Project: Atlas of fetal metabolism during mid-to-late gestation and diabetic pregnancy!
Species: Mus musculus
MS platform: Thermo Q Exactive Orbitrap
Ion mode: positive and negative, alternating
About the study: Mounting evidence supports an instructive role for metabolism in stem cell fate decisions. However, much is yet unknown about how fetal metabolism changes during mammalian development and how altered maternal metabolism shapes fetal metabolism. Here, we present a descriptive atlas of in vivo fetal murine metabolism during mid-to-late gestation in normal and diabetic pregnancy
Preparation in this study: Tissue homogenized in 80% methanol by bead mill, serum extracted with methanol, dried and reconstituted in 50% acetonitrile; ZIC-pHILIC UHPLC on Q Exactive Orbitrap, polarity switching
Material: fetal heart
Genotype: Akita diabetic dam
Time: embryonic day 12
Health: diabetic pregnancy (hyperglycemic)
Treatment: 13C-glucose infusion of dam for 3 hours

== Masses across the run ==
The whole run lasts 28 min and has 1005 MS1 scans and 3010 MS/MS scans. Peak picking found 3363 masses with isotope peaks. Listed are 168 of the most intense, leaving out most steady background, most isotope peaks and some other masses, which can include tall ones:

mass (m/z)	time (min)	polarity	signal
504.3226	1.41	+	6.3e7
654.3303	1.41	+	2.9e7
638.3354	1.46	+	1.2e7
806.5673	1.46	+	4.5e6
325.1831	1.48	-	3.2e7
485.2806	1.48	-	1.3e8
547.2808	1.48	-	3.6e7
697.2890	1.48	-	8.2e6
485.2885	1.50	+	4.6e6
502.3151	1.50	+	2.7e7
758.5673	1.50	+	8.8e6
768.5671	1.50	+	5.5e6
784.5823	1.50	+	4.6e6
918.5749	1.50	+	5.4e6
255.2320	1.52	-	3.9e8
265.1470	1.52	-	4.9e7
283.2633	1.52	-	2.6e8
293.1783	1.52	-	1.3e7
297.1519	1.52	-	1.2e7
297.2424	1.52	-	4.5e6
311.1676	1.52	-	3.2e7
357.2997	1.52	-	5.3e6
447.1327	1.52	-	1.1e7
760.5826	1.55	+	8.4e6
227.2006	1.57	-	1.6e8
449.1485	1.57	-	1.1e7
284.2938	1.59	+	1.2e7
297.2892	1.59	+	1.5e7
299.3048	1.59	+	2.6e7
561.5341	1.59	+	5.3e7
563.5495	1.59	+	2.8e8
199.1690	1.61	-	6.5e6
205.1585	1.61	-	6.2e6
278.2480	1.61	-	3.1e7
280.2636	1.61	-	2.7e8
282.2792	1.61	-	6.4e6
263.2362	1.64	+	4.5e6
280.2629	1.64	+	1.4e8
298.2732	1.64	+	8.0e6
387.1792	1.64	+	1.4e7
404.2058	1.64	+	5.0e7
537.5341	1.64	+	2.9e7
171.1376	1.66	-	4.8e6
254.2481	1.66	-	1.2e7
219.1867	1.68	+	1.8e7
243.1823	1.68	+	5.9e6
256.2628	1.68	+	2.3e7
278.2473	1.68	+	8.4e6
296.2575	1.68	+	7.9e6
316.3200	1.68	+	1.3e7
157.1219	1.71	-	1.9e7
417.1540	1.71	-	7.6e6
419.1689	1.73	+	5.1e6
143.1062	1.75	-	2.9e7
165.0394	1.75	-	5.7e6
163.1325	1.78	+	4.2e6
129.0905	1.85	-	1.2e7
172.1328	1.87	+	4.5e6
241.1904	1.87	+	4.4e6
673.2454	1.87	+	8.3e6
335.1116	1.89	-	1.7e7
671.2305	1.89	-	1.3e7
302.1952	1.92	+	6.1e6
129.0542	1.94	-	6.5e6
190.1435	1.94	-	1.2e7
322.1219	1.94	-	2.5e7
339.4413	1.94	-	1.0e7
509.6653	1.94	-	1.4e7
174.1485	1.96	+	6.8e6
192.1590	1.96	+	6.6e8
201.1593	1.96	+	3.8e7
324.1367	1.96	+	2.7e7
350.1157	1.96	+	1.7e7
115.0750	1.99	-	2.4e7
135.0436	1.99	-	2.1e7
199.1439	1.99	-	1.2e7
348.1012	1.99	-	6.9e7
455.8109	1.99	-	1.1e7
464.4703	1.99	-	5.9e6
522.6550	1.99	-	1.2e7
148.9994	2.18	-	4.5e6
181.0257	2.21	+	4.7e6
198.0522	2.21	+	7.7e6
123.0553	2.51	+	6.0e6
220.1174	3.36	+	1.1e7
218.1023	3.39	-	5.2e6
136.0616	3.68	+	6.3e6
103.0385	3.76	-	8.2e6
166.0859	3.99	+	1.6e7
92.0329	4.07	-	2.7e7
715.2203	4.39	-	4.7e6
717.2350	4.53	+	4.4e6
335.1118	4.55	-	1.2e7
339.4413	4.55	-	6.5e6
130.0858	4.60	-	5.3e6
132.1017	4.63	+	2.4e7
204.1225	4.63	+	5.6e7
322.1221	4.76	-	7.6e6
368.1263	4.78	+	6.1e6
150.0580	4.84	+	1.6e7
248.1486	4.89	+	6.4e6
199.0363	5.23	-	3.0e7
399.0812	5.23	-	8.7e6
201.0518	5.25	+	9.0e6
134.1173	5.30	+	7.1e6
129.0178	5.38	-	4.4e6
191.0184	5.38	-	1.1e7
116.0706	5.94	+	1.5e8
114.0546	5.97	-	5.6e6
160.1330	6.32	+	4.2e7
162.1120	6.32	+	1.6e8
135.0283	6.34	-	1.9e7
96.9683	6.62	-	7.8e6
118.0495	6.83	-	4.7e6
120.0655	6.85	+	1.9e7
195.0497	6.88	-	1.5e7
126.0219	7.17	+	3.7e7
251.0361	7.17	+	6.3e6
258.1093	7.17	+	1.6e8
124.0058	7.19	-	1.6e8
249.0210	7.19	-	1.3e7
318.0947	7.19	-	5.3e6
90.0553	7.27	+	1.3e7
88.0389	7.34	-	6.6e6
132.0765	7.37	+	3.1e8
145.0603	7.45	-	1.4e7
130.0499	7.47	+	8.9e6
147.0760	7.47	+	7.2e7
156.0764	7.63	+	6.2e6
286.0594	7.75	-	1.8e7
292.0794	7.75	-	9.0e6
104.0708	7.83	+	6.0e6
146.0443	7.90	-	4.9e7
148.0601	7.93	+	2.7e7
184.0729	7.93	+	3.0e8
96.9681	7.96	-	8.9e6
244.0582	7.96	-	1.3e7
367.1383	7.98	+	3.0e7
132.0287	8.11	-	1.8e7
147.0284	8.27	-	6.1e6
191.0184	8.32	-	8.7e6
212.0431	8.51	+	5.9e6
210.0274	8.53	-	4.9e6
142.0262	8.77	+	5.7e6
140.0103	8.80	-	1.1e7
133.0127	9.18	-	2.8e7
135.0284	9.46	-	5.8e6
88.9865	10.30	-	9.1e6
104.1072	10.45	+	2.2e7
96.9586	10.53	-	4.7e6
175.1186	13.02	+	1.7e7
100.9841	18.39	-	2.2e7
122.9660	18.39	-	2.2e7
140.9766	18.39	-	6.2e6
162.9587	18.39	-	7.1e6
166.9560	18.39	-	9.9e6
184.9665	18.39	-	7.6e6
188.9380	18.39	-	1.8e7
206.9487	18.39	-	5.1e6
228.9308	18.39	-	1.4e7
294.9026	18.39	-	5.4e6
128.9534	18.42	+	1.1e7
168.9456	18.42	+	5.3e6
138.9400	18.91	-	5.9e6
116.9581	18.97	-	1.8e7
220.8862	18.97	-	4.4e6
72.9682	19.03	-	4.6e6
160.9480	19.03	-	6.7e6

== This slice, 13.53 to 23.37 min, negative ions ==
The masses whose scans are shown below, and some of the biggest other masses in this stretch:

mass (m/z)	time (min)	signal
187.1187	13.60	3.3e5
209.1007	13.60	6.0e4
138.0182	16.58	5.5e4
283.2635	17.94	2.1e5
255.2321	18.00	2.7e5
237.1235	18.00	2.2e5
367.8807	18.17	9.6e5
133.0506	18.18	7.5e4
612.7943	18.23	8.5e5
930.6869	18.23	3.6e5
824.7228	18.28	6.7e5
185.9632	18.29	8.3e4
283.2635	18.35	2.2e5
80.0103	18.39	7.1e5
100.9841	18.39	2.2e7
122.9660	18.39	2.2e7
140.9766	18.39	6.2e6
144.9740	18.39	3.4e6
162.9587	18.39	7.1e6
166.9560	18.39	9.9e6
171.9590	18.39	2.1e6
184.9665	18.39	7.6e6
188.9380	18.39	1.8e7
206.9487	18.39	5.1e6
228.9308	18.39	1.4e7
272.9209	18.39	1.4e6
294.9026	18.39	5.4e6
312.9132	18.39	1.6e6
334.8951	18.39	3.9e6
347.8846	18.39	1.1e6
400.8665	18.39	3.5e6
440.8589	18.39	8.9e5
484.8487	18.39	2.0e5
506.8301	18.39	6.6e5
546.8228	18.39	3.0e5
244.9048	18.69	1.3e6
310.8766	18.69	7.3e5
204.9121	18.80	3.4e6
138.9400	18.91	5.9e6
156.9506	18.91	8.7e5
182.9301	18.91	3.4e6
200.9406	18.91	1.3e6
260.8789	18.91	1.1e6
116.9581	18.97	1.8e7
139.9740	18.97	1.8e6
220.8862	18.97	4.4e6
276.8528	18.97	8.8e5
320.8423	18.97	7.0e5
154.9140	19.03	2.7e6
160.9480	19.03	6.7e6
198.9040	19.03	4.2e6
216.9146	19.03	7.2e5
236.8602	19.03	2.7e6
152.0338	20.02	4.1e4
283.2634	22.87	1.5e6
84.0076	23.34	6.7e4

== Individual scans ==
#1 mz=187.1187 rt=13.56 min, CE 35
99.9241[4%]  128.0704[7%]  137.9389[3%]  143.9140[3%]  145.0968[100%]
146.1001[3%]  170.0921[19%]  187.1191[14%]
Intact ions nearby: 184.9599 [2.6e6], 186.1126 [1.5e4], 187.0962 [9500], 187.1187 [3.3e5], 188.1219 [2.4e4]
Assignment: Tentatively Homoarginine, N=C(N)NCCCCC(N)C(=O)O (C7H16N4O2, [M-H]-).

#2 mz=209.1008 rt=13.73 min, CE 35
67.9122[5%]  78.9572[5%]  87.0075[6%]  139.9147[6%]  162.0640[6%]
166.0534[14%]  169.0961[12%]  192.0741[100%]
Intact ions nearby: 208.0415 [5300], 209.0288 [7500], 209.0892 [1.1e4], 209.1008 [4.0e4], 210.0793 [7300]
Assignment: Comes out with scan 1, and the two masses fit one molecule, C7H16N4O2, as [M-H]- there and [M+Na-2H]- here. So this ion is probably C7H14N4NaO2-.

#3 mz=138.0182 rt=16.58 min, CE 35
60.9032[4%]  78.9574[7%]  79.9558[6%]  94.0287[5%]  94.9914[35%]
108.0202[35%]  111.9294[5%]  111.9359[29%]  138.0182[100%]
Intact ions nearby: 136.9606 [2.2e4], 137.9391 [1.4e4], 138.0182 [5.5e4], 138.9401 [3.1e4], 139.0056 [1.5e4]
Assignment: Neutral losses: CO2 to 94.0287. Fragments with one fitting formula: 108.0202 C4H2N3O-.

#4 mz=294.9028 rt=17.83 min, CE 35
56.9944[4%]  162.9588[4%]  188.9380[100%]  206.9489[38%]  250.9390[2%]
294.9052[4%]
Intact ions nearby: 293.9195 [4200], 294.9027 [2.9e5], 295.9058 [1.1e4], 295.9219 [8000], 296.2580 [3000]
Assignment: Likely inorganic or metal-containing ion. Confidence 0.80.

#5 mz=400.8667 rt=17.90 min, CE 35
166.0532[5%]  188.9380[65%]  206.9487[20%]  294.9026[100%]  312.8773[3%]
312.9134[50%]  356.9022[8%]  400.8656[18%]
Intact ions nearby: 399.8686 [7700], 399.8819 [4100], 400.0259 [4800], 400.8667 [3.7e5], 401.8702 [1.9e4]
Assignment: Likely inorganic or metal-containing ion. Confidence 0.80.

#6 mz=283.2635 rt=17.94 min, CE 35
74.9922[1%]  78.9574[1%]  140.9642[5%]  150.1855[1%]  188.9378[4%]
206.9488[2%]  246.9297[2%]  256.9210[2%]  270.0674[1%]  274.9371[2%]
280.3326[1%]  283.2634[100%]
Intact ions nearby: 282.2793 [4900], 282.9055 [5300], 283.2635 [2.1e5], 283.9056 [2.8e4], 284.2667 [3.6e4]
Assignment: Ion formula C18H35O2-; adduct and structure open.

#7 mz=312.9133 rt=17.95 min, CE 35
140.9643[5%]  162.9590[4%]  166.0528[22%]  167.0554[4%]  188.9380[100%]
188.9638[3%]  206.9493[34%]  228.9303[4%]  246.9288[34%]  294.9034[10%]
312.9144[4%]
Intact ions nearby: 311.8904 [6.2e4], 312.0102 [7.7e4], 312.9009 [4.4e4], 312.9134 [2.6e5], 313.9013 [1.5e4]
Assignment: Likely inorganic or metal-containing ion. Confidence 0.80.

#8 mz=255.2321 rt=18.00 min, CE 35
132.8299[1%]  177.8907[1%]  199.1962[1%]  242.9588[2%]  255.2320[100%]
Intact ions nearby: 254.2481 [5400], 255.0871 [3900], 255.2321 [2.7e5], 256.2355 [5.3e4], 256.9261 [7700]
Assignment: Best ion formula, uncertain: C16H31O2-.

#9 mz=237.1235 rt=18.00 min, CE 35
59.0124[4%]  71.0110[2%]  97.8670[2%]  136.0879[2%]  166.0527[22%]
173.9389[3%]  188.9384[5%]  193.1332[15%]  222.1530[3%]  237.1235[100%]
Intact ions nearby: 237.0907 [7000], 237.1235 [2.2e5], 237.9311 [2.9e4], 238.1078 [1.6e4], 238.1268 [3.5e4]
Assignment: Best ion formula, uncertain: C12H17N2O3-. This scan alone may not settle the call.

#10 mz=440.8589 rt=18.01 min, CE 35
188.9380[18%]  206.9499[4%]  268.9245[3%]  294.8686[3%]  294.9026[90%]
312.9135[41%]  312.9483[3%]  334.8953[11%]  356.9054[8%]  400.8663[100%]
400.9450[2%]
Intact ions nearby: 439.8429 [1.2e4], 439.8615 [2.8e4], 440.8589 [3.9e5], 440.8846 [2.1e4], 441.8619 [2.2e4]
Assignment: Likely inorganic or metal-containing ion. Confidence 0.80.

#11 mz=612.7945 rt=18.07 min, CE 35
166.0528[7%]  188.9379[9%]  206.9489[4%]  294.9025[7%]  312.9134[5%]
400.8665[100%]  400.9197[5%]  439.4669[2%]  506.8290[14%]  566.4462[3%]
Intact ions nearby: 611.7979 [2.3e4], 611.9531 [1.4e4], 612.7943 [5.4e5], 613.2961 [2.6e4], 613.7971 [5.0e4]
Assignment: Likely inorganic or metal-containing ion. Confidence 0.80.

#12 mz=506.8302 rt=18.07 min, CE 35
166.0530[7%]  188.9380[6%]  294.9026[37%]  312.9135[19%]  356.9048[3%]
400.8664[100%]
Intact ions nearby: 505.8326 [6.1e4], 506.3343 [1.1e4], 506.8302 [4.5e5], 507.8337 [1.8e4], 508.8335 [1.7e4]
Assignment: Likely inorganic or metal-containing ion. Confidence 0.80.

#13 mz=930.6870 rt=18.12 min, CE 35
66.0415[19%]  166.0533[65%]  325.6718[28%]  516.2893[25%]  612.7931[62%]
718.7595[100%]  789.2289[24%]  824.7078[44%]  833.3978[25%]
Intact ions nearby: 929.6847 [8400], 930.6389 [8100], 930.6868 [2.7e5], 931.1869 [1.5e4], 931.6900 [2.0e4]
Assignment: Best ion formula, uncertain: C51H96NO13-. This scan alone may not settle the call. Much of the strong signal is not assigned to this ion.

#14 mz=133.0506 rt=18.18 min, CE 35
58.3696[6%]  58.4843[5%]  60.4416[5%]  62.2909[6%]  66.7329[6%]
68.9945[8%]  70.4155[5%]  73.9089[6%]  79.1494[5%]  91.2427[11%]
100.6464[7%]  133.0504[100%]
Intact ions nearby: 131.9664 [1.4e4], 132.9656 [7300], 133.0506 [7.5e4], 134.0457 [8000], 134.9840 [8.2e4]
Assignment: Best ion formula, uncertain: C5H9O4-. This scan alone may not settle the call.

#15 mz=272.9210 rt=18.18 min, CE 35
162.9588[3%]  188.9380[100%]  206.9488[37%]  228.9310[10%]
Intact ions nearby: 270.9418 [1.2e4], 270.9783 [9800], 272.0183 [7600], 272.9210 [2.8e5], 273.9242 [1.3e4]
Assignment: Likely inorganic or metal-containing ion. Confidence 0.80.

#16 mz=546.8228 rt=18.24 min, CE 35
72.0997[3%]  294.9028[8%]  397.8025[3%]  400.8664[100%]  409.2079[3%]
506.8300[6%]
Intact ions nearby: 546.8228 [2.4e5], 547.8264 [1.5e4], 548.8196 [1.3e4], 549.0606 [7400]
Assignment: Likely inorganic or metal-containing ion. Confidence 0.80.

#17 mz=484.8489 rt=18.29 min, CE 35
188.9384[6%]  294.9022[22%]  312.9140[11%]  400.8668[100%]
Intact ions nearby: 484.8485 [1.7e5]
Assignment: Likely inorganic or metal-containing ion. Confidence 0.80.

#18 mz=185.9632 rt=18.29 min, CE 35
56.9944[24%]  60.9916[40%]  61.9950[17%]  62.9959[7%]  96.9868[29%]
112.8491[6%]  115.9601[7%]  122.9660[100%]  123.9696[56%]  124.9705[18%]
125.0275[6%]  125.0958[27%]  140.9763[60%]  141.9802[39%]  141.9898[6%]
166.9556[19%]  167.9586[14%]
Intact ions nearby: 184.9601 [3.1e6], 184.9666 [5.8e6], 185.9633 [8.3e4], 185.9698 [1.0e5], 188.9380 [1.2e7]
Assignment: Likely inorganic or metal-containing ion. Confidence 0.80. The spectrum may be mixed.

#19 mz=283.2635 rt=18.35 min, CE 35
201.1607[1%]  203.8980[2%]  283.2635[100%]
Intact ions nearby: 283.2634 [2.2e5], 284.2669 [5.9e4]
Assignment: Best ion formula, uncertain: C18H35O2-. This scan alone may not settle the call.

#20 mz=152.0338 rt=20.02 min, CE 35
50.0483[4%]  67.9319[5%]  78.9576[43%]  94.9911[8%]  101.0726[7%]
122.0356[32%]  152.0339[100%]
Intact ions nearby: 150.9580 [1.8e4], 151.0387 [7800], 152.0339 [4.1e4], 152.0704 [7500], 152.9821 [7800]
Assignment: Fragments with one fitting formula: 122.0356 C5H4N3O-.

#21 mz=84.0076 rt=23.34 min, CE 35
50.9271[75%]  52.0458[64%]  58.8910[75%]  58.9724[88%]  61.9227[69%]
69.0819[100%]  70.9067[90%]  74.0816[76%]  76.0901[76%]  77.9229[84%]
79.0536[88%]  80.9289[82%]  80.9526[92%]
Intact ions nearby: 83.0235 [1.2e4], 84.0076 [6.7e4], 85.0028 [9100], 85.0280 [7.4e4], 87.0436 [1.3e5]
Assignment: Likely inorganic or metal-containing ion. Confidence 0.65.

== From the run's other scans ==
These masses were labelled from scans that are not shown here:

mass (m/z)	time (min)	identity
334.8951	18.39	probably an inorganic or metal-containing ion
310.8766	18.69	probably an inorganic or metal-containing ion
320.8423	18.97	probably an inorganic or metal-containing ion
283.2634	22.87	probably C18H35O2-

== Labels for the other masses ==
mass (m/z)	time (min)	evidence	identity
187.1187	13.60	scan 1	tentatively Homoarginine, C7H16N4O2 [M-H]-
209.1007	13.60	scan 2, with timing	probably [M+Na-2H]- of the molecule that gives 187.1187 (tentatively Homoarginine)
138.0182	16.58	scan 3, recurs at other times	no label (perhaps background, or a peak's tail)
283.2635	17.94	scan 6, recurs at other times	probably C18H35O2- (perhaps background, or a peak's tail)
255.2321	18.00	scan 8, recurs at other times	tentatively C16H31O2- (perhaps background, or a peak's tail)
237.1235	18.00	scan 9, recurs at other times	tentatively C12H17N2O3- (perhaps background, or a peak's tail)
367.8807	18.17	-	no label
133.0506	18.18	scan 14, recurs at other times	tentatively C5H9O4- (perhaps background, or a peak's tail)
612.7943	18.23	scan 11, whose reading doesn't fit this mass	no label
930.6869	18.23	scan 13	tentatively C51H96NO13- (the spectrum may be mixed)
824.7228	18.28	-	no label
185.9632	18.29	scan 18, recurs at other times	probably an inorganic or metal-containing ion (perhaps background, or a peak's tail)
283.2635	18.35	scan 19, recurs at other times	tentatively C18H35O2- (perhaps background, or a peak's tail)
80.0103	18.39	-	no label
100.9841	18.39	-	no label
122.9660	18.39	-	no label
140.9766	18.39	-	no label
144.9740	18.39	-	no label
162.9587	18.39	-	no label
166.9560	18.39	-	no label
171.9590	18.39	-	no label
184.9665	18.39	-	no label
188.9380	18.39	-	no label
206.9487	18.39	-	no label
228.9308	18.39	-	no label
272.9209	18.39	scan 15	probably an inorganic or metal-containing ion
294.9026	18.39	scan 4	probably an inorganic or metal-containing ion
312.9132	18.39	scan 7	probably an inorganic or metal-containing ion
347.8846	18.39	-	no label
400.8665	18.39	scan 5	probably an inorganic or metal-containing ion
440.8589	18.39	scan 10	probably an inorganic or metal-containing ion
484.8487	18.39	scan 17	probably an inorganic or metal-containing ion
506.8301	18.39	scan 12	probably an inorganic or metal-containing ion
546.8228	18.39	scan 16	probably an inorganic or metal-containing ion
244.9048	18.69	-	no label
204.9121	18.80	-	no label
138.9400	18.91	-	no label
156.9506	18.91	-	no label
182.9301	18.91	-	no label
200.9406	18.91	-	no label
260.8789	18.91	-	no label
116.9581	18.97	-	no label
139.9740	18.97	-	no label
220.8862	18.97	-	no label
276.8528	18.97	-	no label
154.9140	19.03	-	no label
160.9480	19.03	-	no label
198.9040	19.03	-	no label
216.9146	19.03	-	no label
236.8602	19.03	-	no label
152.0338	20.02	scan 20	no label
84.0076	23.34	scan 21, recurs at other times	probably an inorganic or metal-containing ion (perhaps background, or a peak's tail)

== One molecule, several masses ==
- At 13.60 min, 2 masses probably come from one molecule, tentatively Homoarginine (C7H16N4O2): 187.1187 [M-H]- and 209.1007 [M+Na-2H]-.